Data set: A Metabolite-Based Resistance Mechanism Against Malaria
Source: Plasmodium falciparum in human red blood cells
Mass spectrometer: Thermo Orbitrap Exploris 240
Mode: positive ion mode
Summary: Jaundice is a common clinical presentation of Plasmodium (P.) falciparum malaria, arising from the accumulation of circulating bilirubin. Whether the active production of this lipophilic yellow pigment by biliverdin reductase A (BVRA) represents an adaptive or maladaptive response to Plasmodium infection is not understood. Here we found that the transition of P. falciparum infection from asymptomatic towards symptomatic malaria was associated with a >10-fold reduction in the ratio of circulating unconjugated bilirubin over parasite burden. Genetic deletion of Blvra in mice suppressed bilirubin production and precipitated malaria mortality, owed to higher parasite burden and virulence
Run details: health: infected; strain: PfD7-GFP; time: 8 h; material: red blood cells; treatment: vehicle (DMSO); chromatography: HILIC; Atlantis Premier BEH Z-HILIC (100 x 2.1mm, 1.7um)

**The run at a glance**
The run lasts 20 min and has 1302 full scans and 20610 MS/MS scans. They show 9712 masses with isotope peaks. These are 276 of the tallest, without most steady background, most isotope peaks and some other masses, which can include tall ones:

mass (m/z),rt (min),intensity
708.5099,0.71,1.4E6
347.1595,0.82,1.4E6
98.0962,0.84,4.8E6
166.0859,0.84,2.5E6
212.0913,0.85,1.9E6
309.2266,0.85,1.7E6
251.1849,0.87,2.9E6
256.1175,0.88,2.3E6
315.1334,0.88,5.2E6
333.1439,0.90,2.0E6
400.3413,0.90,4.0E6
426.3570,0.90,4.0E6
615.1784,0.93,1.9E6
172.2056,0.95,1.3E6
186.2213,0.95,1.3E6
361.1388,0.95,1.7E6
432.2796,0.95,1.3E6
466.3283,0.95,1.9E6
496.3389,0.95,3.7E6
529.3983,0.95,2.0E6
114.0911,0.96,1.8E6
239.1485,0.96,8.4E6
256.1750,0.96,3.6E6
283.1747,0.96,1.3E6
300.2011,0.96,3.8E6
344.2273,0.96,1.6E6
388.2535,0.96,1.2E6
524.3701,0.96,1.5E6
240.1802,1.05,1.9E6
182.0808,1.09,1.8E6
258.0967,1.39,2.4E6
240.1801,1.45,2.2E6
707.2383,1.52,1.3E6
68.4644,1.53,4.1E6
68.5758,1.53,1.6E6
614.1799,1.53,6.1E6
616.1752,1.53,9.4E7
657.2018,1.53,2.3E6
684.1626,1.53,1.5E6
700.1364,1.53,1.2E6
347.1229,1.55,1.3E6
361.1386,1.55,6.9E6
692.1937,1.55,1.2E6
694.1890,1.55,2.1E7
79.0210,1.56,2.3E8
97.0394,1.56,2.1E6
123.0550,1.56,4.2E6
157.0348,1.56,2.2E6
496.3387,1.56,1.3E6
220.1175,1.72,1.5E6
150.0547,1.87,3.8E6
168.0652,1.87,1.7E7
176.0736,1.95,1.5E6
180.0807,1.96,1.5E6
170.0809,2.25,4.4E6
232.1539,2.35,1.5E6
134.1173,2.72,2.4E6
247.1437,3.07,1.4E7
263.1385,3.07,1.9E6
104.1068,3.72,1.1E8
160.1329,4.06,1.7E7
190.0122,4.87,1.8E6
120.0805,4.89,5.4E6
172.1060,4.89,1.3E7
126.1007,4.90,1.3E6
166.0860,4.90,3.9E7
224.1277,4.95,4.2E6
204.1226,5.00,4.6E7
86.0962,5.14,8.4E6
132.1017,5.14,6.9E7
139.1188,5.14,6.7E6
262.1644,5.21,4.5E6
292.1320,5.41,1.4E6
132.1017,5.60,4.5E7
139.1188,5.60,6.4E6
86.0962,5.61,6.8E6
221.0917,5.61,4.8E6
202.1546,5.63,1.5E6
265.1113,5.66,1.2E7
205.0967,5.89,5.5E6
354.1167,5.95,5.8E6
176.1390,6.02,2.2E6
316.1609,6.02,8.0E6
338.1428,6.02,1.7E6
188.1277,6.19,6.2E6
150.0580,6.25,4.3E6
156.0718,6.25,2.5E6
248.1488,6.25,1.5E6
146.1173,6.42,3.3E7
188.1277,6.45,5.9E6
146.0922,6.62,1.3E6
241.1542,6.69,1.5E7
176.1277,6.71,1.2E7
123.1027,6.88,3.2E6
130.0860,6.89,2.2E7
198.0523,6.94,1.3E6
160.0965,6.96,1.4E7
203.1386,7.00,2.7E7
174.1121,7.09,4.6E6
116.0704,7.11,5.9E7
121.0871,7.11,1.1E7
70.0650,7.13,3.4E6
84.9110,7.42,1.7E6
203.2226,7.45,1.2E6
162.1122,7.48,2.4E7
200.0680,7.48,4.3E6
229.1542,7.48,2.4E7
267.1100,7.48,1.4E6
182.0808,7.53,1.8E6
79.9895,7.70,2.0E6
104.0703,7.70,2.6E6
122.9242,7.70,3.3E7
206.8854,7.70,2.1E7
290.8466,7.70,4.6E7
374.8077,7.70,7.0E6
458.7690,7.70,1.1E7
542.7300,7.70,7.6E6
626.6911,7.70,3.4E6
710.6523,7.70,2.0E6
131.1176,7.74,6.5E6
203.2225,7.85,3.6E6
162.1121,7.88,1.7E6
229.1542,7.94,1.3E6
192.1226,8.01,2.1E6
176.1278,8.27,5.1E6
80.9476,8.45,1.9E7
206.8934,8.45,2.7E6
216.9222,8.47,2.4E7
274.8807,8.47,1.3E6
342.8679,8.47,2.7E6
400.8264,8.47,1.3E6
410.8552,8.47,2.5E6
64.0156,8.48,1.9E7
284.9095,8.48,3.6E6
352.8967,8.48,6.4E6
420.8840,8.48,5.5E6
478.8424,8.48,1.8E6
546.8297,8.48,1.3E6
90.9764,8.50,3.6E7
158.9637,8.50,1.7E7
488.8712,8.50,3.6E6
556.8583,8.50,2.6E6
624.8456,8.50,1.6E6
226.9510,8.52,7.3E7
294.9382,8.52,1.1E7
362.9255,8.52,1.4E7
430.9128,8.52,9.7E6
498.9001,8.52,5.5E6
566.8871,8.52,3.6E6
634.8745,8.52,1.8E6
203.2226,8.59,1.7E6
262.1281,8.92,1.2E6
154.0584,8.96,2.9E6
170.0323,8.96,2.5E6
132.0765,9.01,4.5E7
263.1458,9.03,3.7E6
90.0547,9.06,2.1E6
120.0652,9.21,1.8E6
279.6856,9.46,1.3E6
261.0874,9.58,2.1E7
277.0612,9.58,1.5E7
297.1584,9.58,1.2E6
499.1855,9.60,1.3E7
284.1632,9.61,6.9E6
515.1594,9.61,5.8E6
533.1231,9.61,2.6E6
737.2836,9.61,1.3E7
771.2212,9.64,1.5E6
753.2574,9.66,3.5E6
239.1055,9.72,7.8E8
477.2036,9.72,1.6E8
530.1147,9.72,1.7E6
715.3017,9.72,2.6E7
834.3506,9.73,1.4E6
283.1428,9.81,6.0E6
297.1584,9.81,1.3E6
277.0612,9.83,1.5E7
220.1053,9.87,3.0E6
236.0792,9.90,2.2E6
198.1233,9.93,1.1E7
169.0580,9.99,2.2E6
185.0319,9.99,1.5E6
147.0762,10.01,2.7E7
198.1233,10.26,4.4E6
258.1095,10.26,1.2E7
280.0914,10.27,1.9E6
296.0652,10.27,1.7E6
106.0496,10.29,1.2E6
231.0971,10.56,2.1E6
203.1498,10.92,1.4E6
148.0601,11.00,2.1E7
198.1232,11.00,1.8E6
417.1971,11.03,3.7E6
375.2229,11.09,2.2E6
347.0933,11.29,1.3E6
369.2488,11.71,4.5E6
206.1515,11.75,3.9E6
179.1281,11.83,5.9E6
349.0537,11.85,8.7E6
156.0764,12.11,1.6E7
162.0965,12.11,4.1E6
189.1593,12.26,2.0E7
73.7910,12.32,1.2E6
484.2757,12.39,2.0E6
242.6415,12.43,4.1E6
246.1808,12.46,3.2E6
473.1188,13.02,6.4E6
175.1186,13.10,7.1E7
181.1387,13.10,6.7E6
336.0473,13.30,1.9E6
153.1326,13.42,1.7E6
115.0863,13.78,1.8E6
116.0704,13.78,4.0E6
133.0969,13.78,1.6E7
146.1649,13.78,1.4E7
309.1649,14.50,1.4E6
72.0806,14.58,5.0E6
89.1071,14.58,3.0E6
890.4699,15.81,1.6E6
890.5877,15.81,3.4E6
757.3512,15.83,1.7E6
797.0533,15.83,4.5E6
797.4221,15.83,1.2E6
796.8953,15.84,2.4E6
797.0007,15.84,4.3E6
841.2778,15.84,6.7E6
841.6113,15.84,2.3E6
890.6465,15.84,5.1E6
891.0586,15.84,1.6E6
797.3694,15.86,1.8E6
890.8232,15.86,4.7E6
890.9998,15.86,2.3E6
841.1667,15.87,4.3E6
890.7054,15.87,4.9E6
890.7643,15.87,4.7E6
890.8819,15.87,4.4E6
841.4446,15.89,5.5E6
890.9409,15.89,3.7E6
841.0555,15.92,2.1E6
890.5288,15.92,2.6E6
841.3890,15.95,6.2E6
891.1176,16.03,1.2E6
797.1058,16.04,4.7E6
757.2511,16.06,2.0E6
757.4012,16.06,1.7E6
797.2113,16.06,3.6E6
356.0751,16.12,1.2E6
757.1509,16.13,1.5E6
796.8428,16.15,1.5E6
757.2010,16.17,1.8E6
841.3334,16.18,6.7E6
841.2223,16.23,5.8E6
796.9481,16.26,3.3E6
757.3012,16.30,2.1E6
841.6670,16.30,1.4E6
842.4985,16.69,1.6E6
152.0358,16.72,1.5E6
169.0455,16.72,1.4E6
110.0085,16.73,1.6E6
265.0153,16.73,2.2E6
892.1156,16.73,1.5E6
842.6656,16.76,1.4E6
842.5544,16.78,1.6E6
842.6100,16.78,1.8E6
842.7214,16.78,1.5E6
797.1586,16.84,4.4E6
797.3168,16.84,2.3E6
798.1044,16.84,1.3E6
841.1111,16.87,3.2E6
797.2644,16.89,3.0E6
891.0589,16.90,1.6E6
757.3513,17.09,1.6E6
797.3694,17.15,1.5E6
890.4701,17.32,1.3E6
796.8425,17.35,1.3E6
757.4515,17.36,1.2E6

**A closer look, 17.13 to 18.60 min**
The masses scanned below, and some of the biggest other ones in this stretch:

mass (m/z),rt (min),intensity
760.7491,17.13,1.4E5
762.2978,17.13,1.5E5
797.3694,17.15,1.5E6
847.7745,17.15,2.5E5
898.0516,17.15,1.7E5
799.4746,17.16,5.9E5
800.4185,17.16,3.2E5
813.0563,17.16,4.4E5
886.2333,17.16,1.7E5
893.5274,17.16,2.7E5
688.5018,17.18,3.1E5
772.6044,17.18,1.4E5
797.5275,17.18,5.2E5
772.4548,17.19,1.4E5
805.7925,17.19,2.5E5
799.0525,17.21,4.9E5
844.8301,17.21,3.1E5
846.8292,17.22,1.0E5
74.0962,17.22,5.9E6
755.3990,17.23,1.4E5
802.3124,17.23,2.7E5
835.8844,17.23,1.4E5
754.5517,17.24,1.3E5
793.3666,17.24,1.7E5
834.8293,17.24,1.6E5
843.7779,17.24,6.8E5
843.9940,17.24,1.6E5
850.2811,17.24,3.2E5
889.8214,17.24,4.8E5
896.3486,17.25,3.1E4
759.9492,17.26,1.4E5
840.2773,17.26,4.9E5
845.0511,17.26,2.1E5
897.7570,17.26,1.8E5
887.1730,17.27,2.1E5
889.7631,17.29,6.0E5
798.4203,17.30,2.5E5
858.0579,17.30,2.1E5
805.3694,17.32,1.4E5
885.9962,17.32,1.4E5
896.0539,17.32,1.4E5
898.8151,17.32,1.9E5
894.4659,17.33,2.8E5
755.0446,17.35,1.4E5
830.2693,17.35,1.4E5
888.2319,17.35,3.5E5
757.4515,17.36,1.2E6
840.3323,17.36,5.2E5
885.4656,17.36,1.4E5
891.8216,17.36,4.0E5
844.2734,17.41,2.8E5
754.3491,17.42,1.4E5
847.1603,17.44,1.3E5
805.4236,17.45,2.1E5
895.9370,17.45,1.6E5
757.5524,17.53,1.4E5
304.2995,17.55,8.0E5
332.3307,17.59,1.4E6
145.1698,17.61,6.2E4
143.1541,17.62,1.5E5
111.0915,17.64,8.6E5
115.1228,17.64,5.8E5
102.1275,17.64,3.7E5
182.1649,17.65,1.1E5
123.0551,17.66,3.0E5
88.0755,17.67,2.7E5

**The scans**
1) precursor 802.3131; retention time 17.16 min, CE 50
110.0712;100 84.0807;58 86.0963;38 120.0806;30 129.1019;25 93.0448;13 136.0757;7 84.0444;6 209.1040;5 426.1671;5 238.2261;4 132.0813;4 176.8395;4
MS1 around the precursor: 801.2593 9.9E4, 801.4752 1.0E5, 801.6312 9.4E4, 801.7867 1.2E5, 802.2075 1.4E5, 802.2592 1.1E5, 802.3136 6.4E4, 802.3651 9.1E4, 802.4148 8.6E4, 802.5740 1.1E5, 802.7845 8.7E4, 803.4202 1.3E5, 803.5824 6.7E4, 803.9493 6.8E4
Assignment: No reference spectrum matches. Formula: undetermined. By mass alone: 136.0757 C8H10NO+, 129.1019 C6H13N2O+, 120.0806 C8H10N+, 110.0712 C5H8N3+, 93.0448 C5H5N2+, 86.0963 C5H12N+, 84.0807 C5H10N+, 84.0444 C4H6NO+. Often a marker: 120.0806 (phenylalanine immonium), 110.0712 (histidine immonium), 86.0963 (leucine or isoleucine immonium); isomers are possible. The spectrum may be mixed.

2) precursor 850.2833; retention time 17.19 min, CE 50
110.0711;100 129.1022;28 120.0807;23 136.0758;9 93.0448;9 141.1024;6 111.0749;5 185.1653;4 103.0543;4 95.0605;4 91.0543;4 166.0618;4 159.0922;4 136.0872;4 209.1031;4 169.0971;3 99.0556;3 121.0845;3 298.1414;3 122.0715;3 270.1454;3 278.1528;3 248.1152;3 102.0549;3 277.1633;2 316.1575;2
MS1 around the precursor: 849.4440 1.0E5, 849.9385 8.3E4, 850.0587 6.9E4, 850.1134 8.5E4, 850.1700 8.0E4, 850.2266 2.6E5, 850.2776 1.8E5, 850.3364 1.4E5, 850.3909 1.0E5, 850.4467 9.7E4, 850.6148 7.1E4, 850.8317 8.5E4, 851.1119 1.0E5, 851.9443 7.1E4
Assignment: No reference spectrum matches. Formula: undetermined. By mass alone: 141.1024 C7H13N2O+, 136.0758 C8H10NO+, 129.1022 C6H13N2O+, 120.0807 C8H10N+, 110.0711 C5H8N3+, 93.0448 C5H5N2+. Often a marker: 120.0807 (phenylalanine immonium), 110.0711 (histidine immonium); isomers are possible. The spectrum may be mixed.

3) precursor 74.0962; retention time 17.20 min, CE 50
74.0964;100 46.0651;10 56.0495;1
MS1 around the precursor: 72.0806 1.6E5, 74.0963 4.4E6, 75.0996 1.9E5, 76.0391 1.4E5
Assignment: Ion formula C4H12N+; adduct and structure open. (p = 1.00). Class: Organonitrogen compounds.
Annotated peaks:
  m/z 46.0651 C2H8N+ (loss of C2H4)
  m/z 74.0964 precursor

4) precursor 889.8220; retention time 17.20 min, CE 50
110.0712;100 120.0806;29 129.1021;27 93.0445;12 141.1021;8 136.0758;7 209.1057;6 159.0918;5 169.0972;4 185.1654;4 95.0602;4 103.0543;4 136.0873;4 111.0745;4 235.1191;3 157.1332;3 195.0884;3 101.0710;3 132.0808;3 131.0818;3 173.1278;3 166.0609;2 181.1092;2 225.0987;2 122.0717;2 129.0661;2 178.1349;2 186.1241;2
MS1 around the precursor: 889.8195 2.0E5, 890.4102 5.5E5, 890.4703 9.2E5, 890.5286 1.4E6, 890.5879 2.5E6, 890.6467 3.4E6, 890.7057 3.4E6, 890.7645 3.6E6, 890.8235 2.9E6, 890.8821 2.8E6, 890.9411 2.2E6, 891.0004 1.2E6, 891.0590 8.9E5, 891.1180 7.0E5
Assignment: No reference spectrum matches. Formula: undetermined. By mass alone: 141.1021 C7H13N2O+, 136.0758 C8H10NO+, 129.1021 C6H13N2O+, 120.0806 C8H10N+, 110.0712 C5H8N3+, 93.0445 C5H5N2+. Often a marker: 120.0806 (phenylalanine immonium), 110.0712 (histidine immonium); isomers are possible. The spectrum may be mixed.

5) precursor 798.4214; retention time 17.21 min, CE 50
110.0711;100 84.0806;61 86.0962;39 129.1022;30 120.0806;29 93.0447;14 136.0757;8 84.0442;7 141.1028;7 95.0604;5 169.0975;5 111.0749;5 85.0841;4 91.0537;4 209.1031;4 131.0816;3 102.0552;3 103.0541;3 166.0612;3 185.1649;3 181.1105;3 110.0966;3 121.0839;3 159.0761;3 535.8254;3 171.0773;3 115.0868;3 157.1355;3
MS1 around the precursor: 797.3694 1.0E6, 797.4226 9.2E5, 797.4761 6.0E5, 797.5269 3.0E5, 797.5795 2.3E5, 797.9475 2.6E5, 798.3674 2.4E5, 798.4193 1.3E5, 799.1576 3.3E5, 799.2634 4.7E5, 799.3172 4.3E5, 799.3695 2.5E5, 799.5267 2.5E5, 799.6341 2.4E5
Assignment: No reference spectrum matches. Formula: undetermined. By mass alone: 136.0757 C8H10NO+, 129.1022 C6H13N2O+, 120.0806 C8H10N+, 110.0711 C5H8N3+, 95.0604 C5H7N2+, 93.0447 C5H5N2+, 86.0962 C5H12N+, 84.0806 C5H10N+, 84.0442 C4H6NO+. Often a marker: 120.0806 (phenylalanine immonium), 110.0711 (histidine immonium), 86.0962 (leucine or isoleucine immonium); isomers are possible. The spectrum may be mixed.

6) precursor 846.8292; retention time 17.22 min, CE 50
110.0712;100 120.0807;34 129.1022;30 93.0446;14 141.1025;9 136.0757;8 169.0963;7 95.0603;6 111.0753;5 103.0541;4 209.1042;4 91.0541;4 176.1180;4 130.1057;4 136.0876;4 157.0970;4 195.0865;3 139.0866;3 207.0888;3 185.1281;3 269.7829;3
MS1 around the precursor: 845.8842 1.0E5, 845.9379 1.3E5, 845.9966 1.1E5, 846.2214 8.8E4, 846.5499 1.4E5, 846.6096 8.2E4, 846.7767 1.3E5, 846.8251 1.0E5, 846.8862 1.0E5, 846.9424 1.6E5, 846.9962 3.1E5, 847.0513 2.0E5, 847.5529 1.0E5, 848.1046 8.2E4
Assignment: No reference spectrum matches. Formula: undetermined. By mass alone: 141.1025 C7H13N2O+, 136.0757 C8H10NO+, 129.1022 C6H13N2O+, 120.0807 C8H10N+, 110.0712 C5H8N3+, 95.0603 C5H7N2+, 93.0446 C5H5N2+. Often a marker: 120.0807 (phenylalanine immonium), 110.0712 (histidine immonium); isomers are possible. The spectrum may be mixed.

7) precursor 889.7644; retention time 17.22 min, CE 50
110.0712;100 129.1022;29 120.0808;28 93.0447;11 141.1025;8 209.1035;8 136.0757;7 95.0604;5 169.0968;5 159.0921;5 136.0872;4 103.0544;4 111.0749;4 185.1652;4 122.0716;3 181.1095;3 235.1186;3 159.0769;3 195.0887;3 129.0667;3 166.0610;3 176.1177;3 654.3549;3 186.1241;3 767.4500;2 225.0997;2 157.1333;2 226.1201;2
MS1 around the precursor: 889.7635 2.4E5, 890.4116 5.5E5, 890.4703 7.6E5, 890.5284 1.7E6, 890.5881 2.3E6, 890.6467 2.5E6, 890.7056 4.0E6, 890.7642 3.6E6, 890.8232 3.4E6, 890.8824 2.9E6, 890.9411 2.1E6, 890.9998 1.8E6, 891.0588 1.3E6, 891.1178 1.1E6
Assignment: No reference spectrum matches. Formula: undetermined. By mass alone: 169.0968 C8H13N2O2+, 141.1025 C7H13N2O+, 136.0757 C8H10NO+, 129.1022 C6H13N2O+, 120.0808 C8H10N+, 110.0712 C5H8N3+, 95.0604 C5H7N2+, 93.0447 C5H5N2+. Often a marker: 120.0808 (phenylalanine immonium), 110.0712 (histidine immonium); isomers are possible. The spectrum may be mixed.

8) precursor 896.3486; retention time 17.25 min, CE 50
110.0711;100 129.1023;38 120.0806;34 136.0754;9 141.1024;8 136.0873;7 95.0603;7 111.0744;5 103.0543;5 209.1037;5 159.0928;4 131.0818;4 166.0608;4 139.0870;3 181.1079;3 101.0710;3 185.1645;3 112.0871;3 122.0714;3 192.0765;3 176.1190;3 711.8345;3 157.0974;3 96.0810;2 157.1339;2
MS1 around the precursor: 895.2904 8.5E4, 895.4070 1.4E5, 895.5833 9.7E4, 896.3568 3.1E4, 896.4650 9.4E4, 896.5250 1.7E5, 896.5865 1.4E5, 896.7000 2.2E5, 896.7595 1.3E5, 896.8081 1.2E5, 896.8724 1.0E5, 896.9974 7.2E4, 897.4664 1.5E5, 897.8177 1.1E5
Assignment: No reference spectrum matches. Formula: undetermined. By mass alone: 141.1024 C7H13N2O+, 136.0754 C8H10NO+, 129.1023 C6H13N2O+, 120.0806 C8H10N+, 110.0711 C5H8N3+, 103.0543 C8H7+, 95.0603 C5H7N2+. Often a marker: 120.0806 (phenylalanine immonium), 110.0711 (histidine immonium); isomers are possible. The spectrum may be mixed.

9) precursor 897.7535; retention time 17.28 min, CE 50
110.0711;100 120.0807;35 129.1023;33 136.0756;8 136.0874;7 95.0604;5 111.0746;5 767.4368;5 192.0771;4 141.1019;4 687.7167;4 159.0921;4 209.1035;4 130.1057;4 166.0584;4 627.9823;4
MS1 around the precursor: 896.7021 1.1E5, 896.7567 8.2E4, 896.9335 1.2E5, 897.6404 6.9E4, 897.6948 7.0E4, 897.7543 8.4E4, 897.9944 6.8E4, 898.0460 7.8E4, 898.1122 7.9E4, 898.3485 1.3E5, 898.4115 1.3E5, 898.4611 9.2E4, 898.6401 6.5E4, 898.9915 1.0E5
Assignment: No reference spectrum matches. Formula: undetermined. By mass alone: 136.0756 C8H10NO+, 129.1023 C6H13N2O+, 120.0807 C8H10N+, 110.0711 C5H8N3+, 95.0604 C5H7N2+. Often a marker: 120.0807 (phenylalanine immonium), 110.0711 (histidine immonium); isomers are possible. The spectrum may be mixed.

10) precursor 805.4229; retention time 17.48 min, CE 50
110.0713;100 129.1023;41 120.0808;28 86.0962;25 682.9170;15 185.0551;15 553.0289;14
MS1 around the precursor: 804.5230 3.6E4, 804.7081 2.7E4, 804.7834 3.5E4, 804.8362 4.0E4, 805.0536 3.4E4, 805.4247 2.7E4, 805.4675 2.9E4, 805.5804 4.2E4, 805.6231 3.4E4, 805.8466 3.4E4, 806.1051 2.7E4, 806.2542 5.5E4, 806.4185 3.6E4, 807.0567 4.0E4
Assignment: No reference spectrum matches. Formula: undetermined. By mass alone: 129.1023 C6H13N2O+, 120.0808 C8H10N+, 110.0713 C5H8N3+, 86.0962 C5H12N+. Often a marker: 120.0808 (phenylalanine immonium), 110.0713 (histidine immonium), 86.0962 (leucine or isoleucine immonium); isomers are possible. The spectrum may be mixed.

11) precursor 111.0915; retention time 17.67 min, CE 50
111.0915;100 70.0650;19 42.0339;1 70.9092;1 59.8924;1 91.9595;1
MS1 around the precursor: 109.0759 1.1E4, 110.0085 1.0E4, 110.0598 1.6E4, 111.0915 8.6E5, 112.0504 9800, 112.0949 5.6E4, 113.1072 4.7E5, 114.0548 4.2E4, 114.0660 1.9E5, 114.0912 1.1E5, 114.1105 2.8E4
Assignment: Ion formula C6H11N2+; adduct and structure open. (p = 0.99).
Annotated peaks:
  m/z 42.0339 C2H4N+ (loss of C4H7N)
  m/z 70.0650 C4H8N+ (loss of C2H3N)
  m/z 111.0915 precursor

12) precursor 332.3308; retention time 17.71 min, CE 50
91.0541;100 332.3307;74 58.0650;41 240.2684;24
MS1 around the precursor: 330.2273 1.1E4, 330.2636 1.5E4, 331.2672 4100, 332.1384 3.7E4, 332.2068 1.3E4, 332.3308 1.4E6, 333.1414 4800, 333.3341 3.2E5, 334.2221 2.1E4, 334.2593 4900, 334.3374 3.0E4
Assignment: [M]+ of C23H42N: Benzyl-dimethyl-tetradecylammonium, CCCCCCCCCCCCCC[N+](C)(C)Cc1ccccc1, or an isomer much like it. (p = 0.96). Class: Benzene and substituted derivatives.
Annotated peaks:
  m/z 58.0650 C3H8N+
  m/z 91.0541 C7H7+
  m/z 240.2684 C16H34N+ (loss of C7H8)
  m/z 332.3307 precursor

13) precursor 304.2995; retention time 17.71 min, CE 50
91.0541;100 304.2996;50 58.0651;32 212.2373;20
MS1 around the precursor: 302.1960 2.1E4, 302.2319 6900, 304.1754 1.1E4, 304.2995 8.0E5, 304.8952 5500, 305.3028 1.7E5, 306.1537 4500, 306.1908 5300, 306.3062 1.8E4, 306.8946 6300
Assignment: [M]+ of C21H38N: Benzododecinium, CCCCCCCCCCCC[N+](C)(C)Cc1ccccc1, or an isomer much like it. (p = 0.97). Class: Benzene and substituted derivatives.
Annotated peaks:
  m/z 58.0651 C3H8N+
  m/z 91.0541 C7H7+
  m/z 212.2373 C14H30N+ (loss of C7H8)
  m/z 304.2996 precursor

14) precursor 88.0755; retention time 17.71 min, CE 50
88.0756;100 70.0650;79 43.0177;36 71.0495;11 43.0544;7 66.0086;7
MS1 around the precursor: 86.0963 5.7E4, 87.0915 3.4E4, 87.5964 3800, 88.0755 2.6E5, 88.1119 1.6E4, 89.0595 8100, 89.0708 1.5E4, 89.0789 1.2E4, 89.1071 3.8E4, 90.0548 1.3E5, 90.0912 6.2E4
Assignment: Ion formula C4H10NO+; adduct and structure open. (p = 1.00).
Annotated peaks:
  m/z 43.0177 C2H3O+ (loss of C2H7N)
  m/z 43.0544 C3H7+ (loss of CH3NO)
  m/z 70.0650 C4H8N+ (loss of H2O)
  m/z 71.0495 C4H7O+ (loss of NH3)
  m/z 88.0756 precursor

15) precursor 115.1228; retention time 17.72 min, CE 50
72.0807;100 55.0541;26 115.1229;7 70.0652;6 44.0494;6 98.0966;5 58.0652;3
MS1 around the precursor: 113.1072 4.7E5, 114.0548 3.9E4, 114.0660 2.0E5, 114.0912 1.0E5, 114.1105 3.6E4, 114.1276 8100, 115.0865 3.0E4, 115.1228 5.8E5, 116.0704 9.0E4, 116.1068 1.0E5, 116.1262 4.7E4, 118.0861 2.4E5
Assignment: Likely formula C6H14N2 ([M+H]+, ion C6H15N2+). (p = 0.74).
Possible structures for C6H14N2 [M+H]+ (probability):
  2,4,5-trimethylimidazolidine, CC1NC(C)C(C)N1 0.05
  2-methyl-1,3-diazepane, CC1NCCCCN1 0.04
  N'-ethenylbutane-1,4-diamine, C=CNCCCCN 0.04
  2-(aziridin-1-yl)-2-methylpropan-1-amine, CC(C)(CN)N1CC1 0.03
  other 0.84
Annotated peaks:
  m/z 44.0494 C2H6N+ (loss of C4H9N)
  m/z 55.0541 C4H7+ (loss of C2H8N2)
  m/z 70.0652 C4H8N+ (loss of C2H7N)
  m/z 72.0807 C4H10N+ (loss of C2H5N)
  m/z 98.0966 C6H12N+ (loss of NH3)
  m/z 115.1229 precursor

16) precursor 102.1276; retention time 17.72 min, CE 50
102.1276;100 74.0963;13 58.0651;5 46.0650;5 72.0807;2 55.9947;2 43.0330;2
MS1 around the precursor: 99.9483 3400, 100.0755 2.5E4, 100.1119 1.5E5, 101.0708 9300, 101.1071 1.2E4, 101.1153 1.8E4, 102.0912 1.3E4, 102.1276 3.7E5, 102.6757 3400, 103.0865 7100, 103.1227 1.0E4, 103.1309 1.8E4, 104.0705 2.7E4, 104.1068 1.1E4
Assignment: Ion formula C6H16N+; adduct and structure open. (p = 1.00). Class: Organonitrogen compounds.
Annotated peaks:
  m/z 46.0650 C2H8N+ (loss of C4H8)
  m/z 58.0651 C3H8N+ (loss of C3H8)
  m/z 72.0807 C4H10N+ (loss of C2H6)
  m/z 74.0963 C4H12N+ (loss of C2H4)
  m/z 102.1276 precursor

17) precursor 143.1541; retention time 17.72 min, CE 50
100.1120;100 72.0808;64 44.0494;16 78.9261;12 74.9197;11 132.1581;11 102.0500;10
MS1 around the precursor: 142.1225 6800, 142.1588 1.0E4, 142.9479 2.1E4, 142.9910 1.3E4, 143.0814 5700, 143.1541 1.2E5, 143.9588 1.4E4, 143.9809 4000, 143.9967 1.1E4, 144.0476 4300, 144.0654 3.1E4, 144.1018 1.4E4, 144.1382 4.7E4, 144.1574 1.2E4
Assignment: Ion formula C8H19N2+; adduct and structure open. (p = 0.98).
Annotated peaks:
  m/z 44.0494 C2H6N+ (loss of C6H13N)
  m/z 72.0808 C4H10N+ (loss of C4H9N)
  m/z 100.1120 C6H14N+ (loss of C2H5N)

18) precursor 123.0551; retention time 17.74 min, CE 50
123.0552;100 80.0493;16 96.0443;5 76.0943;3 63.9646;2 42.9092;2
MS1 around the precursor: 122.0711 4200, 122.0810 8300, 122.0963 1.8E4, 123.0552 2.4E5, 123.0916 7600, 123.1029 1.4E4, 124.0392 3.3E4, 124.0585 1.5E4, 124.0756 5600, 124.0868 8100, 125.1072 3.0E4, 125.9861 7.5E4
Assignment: Likely formula C6H6N2O ([M+H]+, ion C6H7N2O+). (p = 0.91).
Possible structures for C6H6N2O [M+H]+ (probability):
  Nicotinamide, NC(=O)c1cccnc1 0.48
  Isonicotinamide, NC(=O)c1ccncc1 0.44
  other 0.08
Annotated peaks:
  m/z 80.0493 C5H6N+ (loss of HNCO)
  m/z 96.0443 C5H6NO+ (loss of HCN)
  m/z 123.0552 precursor

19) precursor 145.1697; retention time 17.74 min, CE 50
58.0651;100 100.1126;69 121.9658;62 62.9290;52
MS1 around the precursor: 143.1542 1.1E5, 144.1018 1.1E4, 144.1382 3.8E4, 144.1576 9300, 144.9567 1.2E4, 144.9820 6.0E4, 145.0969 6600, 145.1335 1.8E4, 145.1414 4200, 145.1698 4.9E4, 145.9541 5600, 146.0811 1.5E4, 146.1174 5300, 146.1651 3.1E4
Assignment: Likely formula C8H20N2 ([M+H]+, ion C8H21N2+). (p = 0.99). Class: Organonitrogen compounds.
Possible structures for C8H20N2 [M+H]+ (probability):
  1-N,1-N,3-N,3-N-tetramethylbutane-1,3-diamine, CC(CCN(C)C)N(C)C 0.12
  1-N,3-N-diethylbutane-1,3-diamine, CCNCCC(C)NCC 0.03
  other 0.85
Annotated peaks:
  m/z 58.0651 C3H8N+ (loss of C5H13N)
  m/z 100.1126 C6H14N+ (loss of C2H7N)

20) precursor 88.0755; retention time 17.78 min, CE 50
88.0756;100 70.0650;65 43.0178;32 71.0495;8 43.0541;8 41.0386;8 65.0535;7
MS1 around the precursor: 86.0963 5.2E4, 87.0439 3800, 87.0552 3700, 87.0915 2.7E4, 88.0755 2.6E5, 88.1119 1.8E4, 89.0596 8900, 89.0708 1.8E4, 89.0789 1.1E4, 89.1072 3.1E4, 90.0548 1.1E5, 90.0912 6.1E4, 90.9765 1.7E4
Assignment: Ion formula C4H10NO+; adduct and structure open. (p = 1.00).
Annotated peaks:
  m/z 41.0386 C3H5+ (loss of CH5NO)
  m/z 43.0178 C2H3O+ (loss of C2H7N)
  m/z 43.0541 C3H7+ (loss of CH3NO)
  m/z 70.0650 C4H8N+ (loss of H2O)
  m/z 71.0495 C4H7O+ (loss of NH3)
  m/z 88.0756 precursor

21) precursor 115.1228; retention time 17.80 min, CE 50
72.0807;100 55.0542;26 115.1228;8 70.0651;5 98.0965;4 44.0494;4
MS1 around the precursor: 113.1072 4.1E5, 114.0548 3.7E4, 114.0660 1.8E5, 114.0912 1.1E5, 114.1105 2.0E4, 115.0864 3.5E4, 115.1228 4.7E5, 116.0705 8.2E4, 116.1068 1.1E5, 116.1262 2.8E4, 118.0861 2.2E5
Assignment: Likely formula C6H14N2 ([M+H]+, ion C6H15N2+). (p = 0.74).
Possible structures for C6H14N2 [M+H]+ (probability):
  2,4,5-trimethylimidazolidine, CC1NC(C)C(C)N1 0.05
  2-methyl-1,3-diazepane, CC1NCCCCN1 0.04
  N'-ethenylbutane-1,4-diamine, C=CNCCCCN 0.04
  2-(aziridin-1-yl)-2-methylpropan-1-amine, CC(C)(CN)N1CC1 0.03
  other 0.84
Annotated peaks:
  m/z 55.0542 C4H7+ (loss of C2H8N2)
  m/z 70.0651 C4H8N+ (loss of C2H7N)
  m/z 72.0807 C4H10N+ (loss of C2H5N)
  m/z 98.0965 C6H12N+ (loss of NH3)
  m/z 115.1228 precursor

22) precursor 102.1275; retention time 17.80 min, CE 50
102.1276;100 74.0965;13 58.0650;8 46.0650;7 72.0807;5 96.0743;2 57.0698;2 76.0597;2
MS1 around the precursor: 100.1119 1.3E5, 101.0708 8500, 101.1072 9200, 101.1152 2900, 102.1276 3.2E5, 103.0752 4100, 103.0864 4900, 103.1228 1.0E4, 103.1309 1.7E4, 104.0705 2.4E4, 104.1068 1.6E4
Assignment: Ion formula C6H16N+; adduct and structure open. (p = 1.00). Class: Organonitrogen compounds.
Annotated peaks:
  m/z 46.0650 C2H8N+ (loss of C4H8)
  m/z 57.0698 C4H9+ (loss of C2H7N)
  m/z 58.0650 C3H8N+ (loss of C3H8)
  m/z 72.0807 C4H10N+ (loss of C2H6)
  m/z 74.0965 C4H12N+ (loss of C2H4)
  m/z 102.1276 precursor

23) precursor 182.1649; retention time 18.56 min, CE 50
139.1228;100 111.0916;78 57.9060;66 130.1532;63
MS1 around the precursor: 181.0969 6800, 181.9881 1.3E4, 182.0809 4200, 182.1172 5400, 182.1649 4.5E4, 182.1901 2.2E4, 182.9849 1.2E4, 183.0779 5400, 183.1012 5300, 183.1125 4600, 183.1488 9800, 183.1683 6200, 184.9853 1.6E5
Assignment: Likely formula C10H19N3 ([M+H]+, ion C10H20N3+). (p = 0.74) The spectrum may be mixed.
Possible structures for C10H19N3 [M+H]+ (probability):
  5,7-dimethyl-1,3-diazatricyclo[3.3.1.13,7]decan-6-amine, CC12CN3CN(C1)CC(C)(C3)C2N 0.07
  N'-[(ethenylamino)methyl]-N-ethyl-2-methylbut-2-enimidamide, C=CNCN=C(NCC)C(C)=CC 0.03
  other 0.90
Annotated peaks:
  m/z 111.0916 C6H11N2+ (loss of C4H9N)
  m/z 139.1228 C8H15N2+ (loss of C2H5N)

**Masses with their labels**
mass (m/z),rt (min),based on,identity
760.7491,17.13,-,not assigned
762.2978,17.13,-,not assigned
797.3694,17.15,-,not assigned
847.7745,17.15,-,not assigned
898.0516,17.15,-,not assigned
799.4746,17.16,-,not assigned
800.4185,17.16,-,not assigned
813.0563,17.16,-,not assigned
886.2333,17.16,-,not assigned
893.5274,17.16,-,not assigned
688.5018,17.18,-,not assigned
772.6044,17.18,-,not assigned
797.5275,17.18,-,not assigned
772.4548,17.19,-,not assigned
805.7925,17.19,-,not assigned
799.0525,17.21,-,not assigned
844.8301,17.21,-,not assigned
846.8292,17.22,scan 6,not assigned
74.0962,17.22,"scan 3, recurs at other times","C4H12N+ (perhaps background, or a peak's tail)"
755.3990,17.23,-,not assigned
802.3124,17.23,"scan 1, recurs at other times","not assigned (perhaps background, or a peak's tail)"
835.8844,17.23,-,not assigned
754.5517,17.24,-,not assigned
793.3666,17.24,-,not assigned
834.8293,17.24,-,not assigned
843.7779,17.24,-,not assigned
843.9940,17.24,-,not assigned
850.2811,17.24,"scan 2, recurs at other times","not assigned (perhaps background, or a peak's tail)"
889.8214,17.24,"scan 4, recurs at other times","not assigned (perhaps background, or a peak's tail)"
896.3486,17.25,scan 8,not assigned
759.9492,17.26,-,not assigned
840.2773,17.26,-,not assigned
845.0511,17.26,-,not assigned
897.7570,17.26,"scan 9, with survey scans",probably an isotope peak of 896.7609
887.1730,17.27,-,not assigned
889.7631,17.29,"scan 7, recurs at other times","not assigned (perhaps background, or a peak's tail)"
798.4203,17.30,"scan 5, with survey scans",probably an isotope peak of 796.4207
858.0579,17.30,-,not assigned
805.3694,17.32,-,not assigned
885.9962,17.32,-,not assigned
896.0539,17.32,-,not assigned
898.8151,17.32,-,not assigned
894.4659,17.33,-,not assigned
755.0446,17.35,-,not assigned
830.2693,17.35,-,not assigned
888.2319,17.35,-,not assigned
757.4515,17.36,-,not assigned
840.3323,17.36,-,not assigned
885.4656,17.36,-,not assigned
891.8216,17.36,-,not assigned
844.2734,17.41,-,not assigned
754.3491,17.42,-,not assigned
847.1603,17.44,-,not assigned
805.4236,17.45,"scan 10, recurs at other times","not assigned (perhaps background, or a peak's tail)"
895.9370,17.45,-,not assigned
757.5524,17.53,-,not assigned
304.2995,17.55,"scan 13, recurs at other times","Benzododecinium or an isomer, C21H38N [M]+, usually a lab contaminant (perhaps background, or a peak's tail)"
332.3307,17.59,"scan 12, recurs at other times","Benzyl-dimethyl-tetradecylammonium or an isomer, C23H42N [M]+, usually a lab contaminant (perhaps background, or a peak's tail)"
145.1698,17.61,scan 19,probably C8H20N2 [M+H]+
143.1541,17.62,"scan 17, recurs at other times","C8H19N2+ (perhaps background, or a peak's tail)"
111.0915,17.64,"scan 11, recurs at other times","C6H11N2+ (perhaps background, or a peak's tail)"
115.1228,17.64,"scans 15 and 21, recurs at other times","probably C6H14N2 [M+H]+ (perhaps background, or a peak's tail)"
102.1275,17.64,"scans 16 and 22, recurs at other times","C6H16N+ (perhaps background, or a peak's tail)"
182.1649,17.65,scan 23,probably C10H19N3 [M+H]+ (the spectrum may be mixed)
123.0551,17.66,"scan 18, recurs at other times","probably C6H6N2O [M+H]+ (perhaps background, or a peak's tail)"
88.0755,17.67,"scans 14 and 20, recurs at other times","C4H10NO+ (perhaps background, or a peak's tail)"